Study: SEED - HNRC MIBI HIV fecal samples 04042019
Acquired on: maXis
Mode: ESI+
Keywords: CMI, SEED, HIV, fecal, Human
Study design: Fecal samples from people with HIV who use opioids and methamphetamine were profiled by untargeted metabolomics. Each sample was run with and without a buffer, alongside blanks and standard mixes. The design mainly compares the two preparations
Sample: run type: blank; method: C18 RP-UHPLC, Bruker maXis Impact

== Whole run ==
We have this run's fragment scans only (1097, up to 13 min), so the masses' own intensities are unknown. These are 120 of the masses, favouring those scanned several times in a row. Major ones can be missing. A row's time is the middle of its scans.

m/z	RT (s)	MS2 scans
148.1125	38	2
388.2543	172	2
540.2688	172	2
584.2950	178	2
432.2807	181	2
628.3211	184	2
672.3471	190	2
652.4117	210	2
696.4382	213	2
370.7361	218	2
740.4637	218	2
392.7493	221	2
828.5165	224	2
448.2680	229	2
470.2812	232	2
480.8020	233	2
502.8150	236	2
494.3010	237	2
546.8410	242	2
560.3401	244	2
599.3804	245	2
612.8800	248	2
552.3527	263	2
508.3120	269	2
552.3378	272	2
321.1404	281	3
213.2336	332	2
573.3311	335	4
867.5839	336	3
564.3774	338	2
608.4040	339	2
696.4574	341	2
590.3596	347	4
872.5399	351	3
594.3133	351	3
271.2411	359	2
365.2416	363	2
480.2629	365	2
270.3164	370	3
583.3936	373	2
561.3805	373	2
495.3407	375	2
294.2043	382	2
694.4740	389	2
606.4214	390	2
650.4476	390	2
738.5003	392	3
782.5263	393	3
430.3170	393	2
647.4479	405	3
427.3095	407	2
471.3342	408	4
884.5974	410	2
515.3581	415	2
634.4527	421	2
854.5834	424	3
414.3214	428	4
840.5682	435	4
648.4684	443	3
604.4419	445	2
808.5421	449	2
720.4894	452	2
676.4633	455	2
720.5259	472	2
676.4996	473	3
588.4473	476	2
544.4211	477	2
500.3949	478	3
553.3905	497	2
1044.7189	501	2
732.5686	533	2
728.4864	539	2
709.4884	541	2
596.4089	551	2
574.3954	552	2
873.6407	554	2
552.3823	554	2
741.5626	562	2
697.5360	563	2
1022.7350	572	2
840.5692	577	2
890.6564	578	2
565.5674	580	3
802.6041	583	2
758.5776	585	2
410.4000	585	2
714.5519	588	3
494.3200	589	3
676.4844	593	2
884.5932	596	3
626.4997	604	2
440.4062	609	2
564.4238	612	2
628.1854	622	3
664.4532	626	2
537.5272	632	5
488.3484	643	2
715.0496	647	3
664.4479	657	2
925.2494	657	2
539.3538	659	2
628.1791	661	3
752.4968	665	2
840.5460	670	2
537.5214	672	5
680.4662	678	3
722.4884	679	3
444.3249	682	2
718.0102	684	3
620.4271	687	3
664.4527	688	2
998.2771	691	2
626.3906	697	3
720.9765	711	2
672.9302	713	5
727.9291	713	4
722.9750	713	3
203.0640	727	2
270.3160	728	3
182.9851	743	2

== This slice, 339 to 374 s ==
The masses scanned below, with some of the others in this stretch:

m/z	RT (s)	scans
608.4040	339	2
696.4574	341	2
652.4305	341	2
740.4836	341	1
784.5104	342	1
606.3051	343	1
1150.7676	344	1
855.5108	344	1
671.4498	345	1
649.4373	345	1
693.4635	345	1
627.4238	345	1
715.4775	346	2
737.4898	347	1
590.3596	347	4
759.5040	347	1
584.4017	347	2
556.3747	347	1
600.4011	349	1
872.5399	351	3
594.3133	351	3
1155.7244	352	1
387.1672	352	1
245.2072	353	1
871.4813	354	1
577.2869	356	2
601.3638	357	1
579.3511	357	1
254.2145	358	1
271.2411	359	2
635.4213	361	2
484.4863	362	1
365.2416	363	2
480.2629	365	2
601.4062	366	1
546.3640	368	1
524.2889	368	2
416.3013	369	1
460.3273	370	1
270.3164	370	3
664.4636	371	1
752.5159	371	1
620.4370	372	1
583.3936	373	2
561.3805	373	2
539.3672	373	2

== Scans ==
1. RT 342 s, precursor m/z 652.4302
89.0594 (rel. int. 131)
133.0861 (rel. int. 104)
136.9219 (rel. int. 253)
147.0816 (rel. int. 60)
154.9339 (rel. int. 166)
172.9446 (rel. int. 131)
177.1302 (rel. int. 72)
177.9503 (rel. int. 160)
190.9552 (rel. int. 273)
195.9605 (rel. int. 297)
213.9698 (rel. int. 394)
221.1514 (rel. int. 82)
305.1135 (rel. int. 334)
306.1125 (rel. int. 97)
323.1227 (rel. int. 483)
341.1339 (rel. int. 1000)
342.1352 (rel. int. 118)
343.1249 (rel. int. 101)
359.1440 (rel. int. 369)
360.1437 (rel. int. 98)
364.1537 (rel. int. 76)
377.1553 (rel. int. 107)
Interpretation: Tentative composition C32H62NO12+.

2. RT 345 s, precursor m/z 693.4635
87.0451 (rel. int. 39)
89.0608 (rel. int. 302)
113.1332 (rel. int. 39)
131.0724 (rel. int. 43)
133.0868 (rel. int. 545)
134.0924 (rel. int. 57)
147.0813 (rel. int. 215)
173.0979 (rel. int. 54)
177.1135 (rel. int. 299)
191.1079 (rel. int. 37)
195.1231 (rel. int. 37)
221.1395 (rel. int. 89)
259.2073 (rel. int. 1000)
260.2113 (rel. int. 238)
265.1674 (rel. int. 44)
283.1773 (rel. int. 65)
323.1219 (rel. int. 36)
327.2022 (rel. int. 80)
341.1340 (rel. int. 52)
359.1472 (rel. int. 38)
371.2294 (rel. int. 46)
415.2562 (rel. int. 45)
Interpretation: Small ions: 89.0608 C4H9O2+. Commonly read as 89.0608 (polyethylene glycol unit), though other structures fit. No confident formula. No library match.

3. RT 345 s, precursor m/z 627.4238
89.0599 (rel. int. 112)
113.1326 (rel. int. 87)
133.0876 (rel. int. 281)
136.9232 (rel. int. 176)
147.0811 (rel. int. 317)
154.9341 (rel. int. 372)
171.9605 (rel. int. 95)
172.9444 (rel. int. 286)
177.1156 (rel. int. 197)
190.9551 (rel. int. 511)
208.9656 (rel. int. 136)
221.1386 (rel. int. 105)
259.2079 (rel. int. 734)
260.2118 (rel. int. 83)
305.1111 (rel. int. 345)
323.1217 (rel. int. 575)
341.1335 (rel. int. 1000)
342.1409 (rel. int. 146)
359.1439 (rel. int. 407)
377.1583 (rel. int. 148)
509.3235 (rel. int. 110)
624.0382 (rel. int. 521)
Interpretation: Small ions: 113.1326 C8H17+, 89.0599 C4H9O2+. No confident formula. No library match.

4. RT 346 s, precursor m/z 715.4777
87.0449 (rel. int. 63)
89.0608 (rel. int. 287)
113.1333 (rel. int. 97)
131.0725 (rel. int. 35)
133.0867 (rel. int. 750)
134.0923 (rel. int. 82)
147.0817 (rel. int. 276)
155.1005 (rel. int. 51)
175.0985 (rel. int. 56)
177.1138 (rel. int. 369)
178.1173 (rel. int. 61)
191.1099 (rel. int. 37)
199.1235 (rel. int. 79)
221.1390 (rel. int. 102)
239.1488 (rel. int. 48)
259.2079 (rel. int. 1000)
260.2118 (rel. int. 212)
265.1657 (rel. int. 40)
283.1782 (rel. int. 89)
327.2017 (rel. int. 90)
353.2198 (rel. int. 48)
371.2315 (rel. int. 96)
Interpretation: Small ions: 113.1333 C8H17+, 89.0608 C4H9O2+, 87.0449 C4H7O2+. Commonly read as 89.0608 (polyethylene glycol unit), though other structures fit. No confident formula. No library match.

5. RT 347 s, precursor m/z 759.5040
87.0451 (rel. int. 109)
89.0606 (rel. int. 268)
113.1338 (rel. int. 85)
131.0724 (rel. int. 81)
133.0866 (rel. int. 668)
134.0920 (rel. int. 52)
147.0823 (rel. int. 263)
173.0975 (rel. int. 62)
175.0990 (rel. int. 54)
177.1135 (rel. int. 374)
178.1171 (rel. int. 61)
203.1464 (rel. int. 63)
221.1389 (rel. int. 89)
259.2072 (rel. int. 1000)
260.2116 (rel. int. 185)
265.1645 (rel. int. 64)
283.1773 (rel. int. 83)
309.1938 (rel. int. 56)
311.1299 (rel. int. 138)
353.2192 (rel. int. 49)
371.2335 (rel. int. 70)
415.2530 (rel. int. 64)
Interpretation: Small ions: 89.0606 C4H9O2+, 87.0451 C4H7O2+. Commonly read as 89.0606 (polyethylene glycol unit), though other structures fit. No confident formula. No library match.

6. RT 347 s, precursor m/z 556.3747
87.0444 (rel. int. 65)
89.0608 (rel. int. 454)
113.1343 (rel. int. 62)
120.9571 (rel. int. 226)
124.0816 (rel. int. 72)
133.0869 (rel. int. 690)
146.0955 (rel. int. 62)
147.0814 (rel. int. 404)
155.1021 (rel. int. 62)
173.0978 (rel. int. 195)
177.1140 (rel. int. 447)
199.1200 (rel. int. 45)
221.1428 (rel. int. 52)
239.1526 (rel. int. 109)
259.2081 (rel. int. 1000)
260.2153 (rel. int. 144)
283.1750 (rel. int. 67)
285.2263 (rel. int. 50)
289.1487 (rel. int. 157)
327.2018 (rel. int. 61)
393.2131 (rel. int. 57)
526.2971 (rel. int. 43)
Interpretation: Small ions: 89.0608 C4H9O2+, 87.0444 C4H7O2+. Commonly read as 89.0608 (polyethylene glycol unit), though other structures fit. No confident formula. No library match.

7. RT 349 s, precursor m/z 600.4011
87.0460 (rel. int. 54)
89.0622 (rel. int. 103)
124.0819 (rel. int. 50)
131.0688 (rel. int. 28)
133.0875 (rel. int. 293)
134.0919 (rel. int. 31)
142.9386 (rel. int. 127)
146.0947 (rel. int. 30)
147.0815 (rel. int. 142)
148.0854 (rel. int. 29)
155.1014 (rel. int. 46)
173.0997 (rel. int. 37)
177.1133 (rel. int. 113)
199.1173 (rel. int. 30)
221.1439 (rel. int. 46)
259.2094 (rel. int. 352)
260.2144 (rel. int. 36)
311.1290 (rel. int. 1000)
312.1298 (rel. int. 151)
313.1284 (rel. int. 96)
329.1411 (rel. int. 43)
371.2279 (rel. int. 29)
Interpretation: Tentative composition C34H54N3O6+. Estimated probability 0.51.
Peak assignments:
  311.1290 = C19H19O4+

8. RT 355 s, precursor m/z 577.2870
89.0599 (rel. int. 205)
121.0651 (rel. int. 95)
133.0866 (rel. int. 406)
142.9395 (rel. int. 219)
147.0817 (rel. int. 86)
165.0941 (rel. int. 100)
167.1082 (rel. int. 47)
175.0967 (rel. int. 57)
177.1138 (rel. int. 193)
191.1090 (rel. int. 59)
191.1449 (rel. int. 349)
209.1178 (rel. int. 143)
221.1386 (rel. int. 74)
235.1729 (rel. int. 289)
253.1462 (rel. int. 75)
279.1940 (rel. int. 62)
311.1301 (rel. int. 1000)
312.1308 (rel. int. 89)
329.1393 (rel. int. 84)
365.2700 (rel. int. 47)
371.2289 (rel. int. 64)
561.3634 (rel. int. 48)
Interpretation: Small ions: 121.0651 C8H9O+, 89.0599 C4H9O2+. Commonly read as 89.0599 (polyethylene glycol unit), though other structures fit. No confident formula. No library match.

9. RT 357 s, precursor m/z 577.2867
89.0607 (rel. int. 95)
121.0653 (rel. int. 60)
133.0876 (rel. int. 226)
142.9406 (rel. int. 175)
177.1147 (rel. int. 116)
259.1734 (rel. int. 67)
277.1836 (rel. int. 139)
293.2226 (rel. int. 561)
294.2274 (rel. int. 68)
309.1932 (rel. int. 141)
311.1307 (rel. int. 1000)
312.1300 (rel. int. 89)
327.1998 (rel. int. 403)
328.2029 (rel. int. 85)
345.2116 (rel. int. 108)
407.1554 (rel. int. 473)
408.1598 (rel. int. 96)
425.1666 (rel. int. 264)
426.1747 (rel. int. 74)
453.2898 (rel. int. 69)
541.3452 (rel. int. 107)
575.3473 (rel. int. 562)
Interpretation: Small ions: 121.0653 C8H9O+, 89.0607 C4H9O2+. No confident formula. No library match.

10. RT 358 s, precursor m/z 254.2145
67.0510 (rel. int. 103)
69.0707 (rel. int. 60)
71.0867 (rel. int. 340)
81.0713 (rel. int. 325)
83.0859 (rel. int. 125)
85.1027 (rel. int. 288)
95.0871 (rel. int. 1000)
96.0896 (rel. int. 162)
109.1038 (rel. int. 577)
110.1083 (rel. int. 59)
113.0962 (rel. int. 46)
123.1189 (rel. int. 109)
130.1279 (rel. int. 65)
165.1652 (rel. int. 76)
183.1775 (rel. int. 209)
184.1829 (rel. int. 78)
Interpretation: No confident formula. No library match.

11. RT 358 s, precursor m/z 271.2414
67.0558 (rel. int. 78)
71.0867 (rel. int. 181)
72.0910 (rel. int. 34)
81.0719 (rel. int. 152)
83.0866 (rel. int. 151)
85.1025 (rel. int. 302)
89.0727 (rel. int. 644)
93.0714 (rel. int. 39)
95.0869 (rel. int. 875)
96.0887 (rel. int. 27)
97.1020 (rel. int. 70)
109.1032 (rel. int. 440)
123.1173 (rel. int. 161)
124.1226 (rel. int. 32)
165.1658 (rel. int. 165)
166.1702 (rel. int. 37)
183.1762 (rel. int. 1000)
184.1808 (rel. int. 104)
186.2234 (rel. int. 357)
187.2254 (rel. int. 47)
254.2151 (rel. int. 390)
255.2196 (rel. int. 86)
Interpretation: Tentative composition C20H31+. Possibly formed in the source. Much of the strong signal is not assigned to this ion.

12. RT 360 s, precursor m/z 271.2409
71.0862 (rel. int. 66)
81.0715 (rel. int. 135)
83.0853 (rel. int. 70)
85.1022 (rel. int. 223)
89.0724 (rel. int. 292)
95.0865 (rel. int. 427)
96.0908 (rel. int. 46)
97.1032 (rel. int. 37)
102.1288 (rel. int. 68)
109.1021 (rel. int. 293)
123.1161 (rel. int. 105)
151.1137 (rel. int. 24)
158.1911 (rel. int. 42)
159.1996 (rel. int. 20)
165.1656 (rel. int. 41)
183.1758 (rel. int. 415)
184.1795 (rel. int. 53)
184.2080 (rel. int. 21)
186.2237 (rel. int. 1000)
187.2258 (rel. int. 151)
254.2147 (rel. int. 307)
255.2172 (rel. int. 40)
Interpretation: Tentative composition C20H31+. Possibly formed in the source.

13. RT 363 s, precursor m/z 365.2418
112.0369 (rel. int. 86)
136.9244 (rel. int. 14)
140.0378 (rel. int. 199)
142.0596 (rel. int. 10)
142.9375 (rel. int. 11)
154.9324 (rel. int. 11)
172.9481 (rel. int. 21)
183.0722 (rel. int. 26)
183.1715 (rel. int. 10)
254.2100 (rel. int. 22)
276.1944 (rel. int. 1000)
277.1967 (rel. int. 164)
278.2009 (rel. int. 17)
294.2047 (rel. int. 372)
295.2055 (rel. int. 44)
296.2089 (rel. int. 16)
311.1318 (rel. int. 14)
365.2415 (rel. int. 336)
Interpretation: Ion C18H34N2NaO4+, likely [M+Na]+ of C18H34N2O4; structure open. Estimated probability 0.95. Likely class: Carboxylic acids and derivatives.
Ranked candidates for C18H34N2O4 [M+Na]+:
  CCCCCCCCCCCC(=O)N(C)CC(=O)NC(C)C(=O)O (in silico) (16%)
  something else (84%)
Peak assignments:
  112.0369 = C3H7NNaO2+
  276.1944 = C15H27NNaO2+
  294.2047 = C15H29NNaO3+
  365.2415 = C18H34N2NaO4+ (precursor)

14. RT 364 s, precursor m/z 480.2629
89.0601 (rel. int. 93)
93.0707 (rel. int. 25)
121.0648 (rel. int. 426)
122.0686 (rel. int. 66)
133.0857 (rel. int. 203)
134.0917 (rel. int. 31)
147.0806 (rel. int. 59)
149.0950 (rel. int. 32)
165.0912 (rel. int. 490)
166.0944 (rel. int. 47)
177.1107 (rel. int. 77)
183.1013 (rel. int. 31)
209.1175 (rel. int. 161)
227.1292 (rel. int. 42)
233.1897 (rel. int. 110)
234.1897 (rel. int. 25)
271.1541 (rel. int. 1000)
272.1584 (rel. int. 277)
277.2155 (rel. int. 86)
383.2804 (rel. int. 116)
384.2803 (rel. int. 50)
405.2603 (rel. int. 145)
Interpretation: Ion C22H42NO8S+, likely [M+NH4]+ of C22H38O8S; structure open. Estimated probability 0.99. Likely class: Benzene and substituted derivatives.
Ranked candidates for C22H38O8S [M+NH4]+:
  CC(C)(C)CC(C)(C)c1ccc(OCCOCCOCCOCCOS(=O)(=O)O)cc1 (in silico) (22%)
  something else (78%)
Peak assignments:
  89.0601 = C4H9O2+
  121.0648 = C8H9O+
  209.1175 = C12H17O3+
  227.1292 = C12H19O4+
  233.1897 = C16H25O+
  271.1541 = C14H23O5+
  277.2155 = C18H29O2+
  383.2804 = C22H39O5+

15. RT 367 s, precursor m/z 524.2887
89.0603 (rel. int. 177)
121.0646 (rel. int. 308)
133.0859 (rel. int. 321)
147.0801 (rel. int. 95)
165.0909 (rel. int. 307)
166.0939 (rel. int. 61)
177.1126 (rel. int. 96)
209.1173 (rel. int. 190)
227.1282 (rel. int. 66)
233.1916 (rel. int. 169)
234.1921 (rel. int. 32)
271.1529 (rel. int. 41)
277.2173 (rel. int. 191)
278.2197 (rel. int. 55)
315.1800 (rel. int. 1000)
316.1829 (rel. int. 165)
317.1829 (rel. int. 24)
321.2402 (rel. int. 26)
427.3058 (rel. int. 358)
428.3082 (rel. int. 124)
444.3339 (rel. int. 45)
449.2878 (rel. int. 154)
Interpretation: Ion C24H46NO9S+, likely [M+NH4]+ of C24H42O9S; structure open. Estimated probability 0.97. Likely class: Benzene and substituted derivatives.
Ranked candidates for C24H42O9S [M+NH4]+:
  CC(C)(C)CC(C)(C)c1ccc(OCCOCCOCCOCCOCCOS(=O)(=O)O)cc1 (in silico) (21%)
  something else (79%)
Peak assignments:
  89.0603 = C4H9O2+
  121.0646 = C8H9O+
  209.1173 = C12H17O3+
  227.1282 = C12H19O4+
  233.1916 = C16H25O+
  271.1529 = C18H23S+
  277.2173 = C18H29O2+
  315.1800 = C16H27O6+
  427.3058 = C24H43O6+
  444.3339 = C24H46NO6+

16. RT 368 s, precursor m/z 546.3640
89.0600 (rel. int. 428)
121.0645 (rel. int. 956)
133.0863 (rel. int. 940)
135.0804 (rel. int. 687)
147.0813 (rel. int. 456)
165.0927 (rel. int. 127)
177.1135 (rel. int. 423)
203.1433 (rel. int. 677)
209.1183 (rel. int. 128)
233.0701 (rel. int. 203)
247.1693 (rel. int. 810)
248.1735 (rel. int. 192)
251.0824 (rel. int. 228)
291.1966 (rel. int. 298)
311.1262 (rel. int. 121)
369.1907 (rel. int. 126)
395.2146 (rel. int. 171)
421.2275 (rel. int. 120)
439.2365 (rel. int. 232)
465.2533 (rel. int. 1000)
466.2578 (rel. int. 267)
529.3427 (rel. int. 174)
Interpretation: Ion C28H52NO9+, likely [M+NH4]+ of C28H48O9; structure open. Estimated probability 0.80.
Peak assignments:
  89.0600 = C4H9O2+
  121.0645 = C8H9O+
  135.0804 = C9H11O+
  203.1433 = C14H19O+
  209.1183 = C12H17O3+
  247.1693 = C16H23O2+
  291.1966 = C18H27O3+

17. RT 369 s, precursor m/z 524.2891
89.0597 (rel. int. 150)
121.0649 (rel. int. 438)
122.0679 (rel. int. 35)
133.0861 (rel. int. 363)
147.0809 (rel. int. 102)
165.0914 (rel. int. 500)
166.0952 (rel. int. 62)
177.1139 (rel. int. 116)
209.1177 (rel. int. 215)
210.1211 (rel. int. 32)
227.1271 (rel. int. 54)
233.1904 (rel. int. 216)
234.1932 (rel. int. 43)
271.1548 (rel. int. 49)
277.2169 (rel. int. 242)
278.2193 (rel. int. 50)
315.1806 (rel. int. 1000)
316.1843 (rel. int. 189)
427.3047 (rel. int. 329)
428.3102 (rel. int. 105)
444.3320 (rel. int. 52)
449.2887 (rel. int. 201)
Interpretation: Ion C24H46NO9S+, likely [M+NH4]+ of C24H42O9S; structure open. Estimated probability 0.87.
Ranked candidates for C24H42O9S [M+NH4]+:
  CC(C)(C)CC(C)(C)c1ccc(OCCOCCOCCOCCOCCOS(=O)(=O)O)cc1 (in silico) (21%)
  something else (79%)
Peak assignments:
  89.0597 = C4H9O2+
  121.0649 = C8H9O+
  209.1177 = C12H17O3+
  227.1271 = C12H19O4+
  233.1904 = C16H25O+
  271.1548 = C14H23O5+
  277.2169 = C18H29O2+
  315.1806 = C16H27O6+
  427.3047 = C24H43O6+
  444.3320 = C24H46NO6+

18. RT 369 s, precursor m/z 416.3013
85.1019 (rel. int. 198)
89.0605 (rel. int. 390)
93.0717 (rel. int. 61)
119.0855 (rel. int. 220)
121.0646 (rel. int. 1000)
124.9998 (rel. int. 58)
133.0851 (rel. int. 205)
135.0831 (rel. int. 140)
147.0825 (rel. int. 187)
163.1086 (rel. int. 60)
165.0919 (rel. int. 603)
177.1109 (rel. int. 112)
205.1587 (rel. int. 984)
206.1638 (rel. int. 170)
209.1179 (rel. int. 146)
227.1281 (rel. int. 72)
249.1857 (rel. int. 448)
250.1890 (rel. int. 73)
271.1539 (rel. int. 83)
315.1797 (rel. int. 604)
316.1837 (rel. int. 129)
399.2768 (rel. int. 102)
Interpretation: Ion C22H42NO6+, likely [M+NH4]+ of C22H38O6; structure open. Estimated probability 0.98.
Peak assignments:
  85.1019 = C6H13+
  119.0855 = C9H11+
  121.0646 = C8H9O+
  205.1587 = C14H21O+
  209.1179 = C12H17O3+
  227.1281 = C12H19O4+
  271.1539 = C14H23O5+
  315.1797 = C16H27O6+
  399.2768 = C22H39O6+

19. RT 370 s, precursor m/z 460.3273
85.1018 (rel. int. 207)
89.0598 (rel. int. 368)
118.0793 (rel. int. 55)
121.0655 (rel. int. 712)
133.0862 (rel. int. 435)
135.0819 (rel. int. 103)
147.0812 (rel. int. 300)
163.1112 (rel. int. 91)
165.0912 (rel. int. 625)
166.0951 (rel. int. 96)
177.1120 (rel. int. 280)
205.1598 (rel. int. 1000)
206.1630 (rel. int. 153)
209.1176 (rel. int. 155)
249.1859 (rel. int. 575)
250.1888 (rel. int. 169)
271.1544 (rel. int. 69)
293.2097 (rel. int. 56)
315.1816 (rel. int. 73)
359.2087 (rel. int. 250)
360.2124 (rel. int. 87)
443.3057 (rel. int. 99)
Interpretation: Small ions: 121.0655 C8H9O+, 89.0598 C4H9O2+, 85.1018 C6H13+. Commonly read as 89.0598 (polyethylene glycol unit), though other structures fit. No confident formula. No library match.

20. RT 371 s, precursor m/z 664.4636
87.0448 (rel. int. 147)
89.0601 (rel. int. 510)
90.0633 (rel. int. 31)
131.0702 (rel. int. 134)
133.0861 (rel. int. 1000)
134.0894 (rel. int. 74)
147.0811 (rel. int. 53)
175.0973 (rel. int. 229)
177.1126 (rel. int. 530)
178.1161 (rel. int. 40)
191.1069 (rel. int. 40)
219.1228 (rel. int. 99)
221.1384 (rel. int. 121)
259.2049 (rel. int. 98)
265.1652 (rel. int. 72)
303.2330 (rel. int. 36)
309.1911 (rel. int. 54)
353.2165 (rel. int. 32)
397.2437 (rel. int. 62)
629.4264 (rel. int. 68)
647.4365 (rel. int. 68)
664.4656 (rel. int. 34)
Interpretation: Tentative composition C34H66NO11+. Estimated probability 0.69.
Ranked candidates for C34H62O11 [M+NH4]+:
  Oxtoxynol-10, CC(C)(C)CC(C)(C)c1ccc(OCCOCCOCCOCCOCCOCCOCCOCCOCCOCCO)cc1 (35%)
  CCCCCCCCc1ccc(OCCOCCOCCOCCOCCOCCOCCOCCOCCOCCO)cc1 (8%)
  CCCCCCCCc1ccccc1OCCOCCOCCOCCOCCOCCOCCOCCOCCOCCO (6%)
  CC(C)(C)c1ccc(OCCOCCOCCOCCOCCOCCOCCOCCOCCOCCO)c(C(C)(C)C)c1 (6%)
  CCCCCC(C)(C)c1ccc(OCCOCCOCCOCCOCCOCCOCCOCCOCCOCCO)cc1 (5%)
  something else (40%)
Peak assignments:
  87.0448 = C4H7O2+
  89.0601 = C4H9O2+
  191.1069 = C12H15O2+
  219.1228 = C10H19O5+
  259.2049 = C18H27O+
  265.1652 = C12H25O6+
  309.1911 = C14H29O7+
  397.2437 = C18H37O9+
  629.4264 = C34H61O10+
  647.4365 = C34H63O11+
  664.4656 = C34H66NO11+ (precursor)

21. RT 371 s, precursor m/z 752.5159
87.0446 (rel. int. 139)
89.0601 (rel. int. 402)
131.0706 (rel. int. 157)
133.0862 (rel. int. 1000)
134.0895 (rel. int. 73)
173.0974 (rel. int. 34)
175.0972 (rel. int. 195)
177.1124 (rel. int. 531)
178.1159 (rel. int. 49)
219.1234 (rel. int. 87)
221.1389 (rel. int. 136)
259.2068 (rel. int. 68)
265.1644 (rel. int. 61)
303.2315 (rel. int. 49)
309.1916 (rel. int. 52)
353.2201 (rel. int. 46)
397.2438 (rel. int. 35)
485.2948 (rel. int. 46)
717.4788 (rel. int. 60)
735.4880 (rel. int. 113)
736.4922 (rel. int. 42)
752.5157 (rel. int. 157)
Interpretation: Ion C38H74NO13+, likely [M+NH4]+ of C38H70O13; structure open. Estimated probability 0.92.
Ranked candidates for C38H70O13 [M+NH4]+:
  CC(C)(C)CC(C)(C)c1ccc(OCCOCCOCCOCCOCCOCCOCCOCCOCCOCCOCCOCCO)cc1 (48%)
  CCCCCCCCc1ccc(OCCOCCOCCOCCOCCOCCOCCOCCOCCOCCOCCOCCO)cc1 (7%)
  something else (45%)
Peak assignments:
  87.0446 = C4H7O2+
  89.0601 = C4H9O2+
  219.1234 = C10H19O5+
  259.2068 = C18H27O+
  265.1644 = C12H25O6+
  303.2315 = C20H31O2+
  309.1916 = C14H29O7+
  485.2948 = C22H45O11+
  717.4788 = C38H69O12+
  735.4880 = C38H71O13+
  752.5157 = C38H74NO13+ (precursor)

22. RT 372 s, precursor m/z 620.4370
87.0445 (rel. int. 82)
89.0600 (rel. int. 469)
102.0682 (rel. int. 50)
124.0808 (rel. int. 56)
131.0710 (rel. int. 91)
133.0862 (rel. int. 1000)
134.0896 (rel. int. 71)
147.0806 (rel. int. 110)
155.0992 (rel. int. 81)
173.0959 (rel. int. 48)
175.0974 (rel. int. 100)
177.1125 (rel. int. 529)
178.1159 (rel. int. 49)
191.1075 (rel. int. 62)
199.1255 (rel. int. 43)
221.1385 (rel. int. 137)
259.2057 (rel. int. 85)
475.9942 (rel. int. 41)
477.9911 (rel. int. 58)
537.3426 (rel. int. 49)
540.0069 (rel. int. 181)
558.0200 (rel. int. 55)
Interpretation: Tentative composition C32H62NO10+. Estimated probability 0.62.
Ranked candidates for C32H58O10 [M+NH4]+:
  CCCCCCCCc1ccc(OCCOCCOCCOCCOCCOCCOCCOCCOCCO)cc1 (10%)
  Igepal CA, CC(C)(C)CC(C)(C)c1ccc(OCCOCCOCCOCCOCCOCCOCCOCCOCCO)cc1 (5%)
  something else (85%)
Peak assignments:
  87.0445 = C4H7O2+
  89.0600 = C4H9O2+
  173.0959 = C12H13O+
  191.1075 = C12H15O2+
  259.2057 = C18H27O+

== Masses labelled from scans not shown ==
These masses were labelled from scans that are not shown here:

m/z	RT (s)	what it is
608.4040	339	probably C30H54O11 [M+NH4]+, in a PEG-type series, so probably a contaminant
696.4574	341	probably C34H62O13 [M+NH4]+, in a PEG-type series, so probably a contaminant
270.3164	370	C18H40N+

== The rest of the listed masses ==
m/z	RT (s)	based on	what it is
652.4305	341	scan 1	tentatively C32H62NO12+, in a PEG-type series, so probably a contaminant
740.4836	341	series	likely a PEG-type polymer or detergent, in a series 44.026 Da apart in neutral mass
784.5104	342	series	likely a PEG-type polymer or detergent, in a series 44.026 Da apart in neutral mass
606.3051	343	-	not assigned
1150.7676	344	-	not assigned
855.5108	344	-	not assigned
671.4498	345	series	likely a PEG-type polymer or detergent, in a series 44.026 Da apart in neutral mass
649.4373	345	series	likely a PEG-type polymer or detergent, in a series 44.026 Da apart in neutral mass
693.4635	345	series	likely a PEG-type polymer or detergent, in a series 44.026 Da apart in neutral mass
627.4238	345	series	likely a PEG-type polymer or detergent, in a series 44.026 Da apart in neutral mass
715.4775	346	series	likely a PEG-type polymer or detergent, in a series 44.026 Da apart in neutral mass
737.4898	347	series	likely a PEG-type polymer or detergent, in a series 44.026 Da apart in neutral mass
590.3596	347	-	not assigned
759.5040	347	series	likely a PEG-type polymer or detergent, in a series 44.026 Da apart in neutral mass
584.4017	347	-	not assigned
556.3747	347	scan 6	not assigned
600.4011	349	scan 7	tentatively C34H54N3O6+
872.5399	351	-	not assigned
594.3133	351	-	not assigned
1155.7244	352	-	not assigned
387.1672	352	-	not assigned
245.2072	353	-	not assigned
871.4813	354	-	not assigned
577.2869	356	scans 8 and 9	not assigned
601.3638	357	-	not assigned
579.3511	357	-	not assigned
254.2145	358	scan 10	not assigned
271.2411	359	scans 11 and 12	tentatively C20H31+ (the spectrum may be mixed)
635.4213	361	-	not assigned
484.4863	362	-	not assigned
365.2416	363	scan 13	probably C18H34N2O4 [M+Na]+
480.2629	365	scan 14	probably C22H38O8S [M+NH4]+
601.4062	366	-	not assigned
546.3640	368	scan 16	probably C28H48O9 [M+NH4]+
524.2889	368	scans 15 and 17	probably C24H42O9S [M+NH4]+
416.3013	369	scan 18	probably C22H38O6 [M+NH4]+
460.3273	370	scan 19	not assigned
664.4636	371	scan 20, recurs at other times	tentatively C34H66NO11+ (perhaps background, or a peak's tail)
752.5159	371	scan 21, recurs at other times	probably C38H70O13 [M+NH4]+ (perhaps background, or a peak's tail)
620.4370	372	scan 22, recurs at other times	tentatively C32H62NO10+ (perhaps background, or a peak's tail)
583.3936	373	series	likely a PEG-type polymer or detergent, in a series 44.026 Da apart in neutral mass
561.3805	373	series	likely a PEG-type polymer or detergent, in a series 44.026 Da apart in neutral mass
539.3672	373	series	likely a PEG-type polymer or detergent, in a series 44.026 Da apart in neutral mass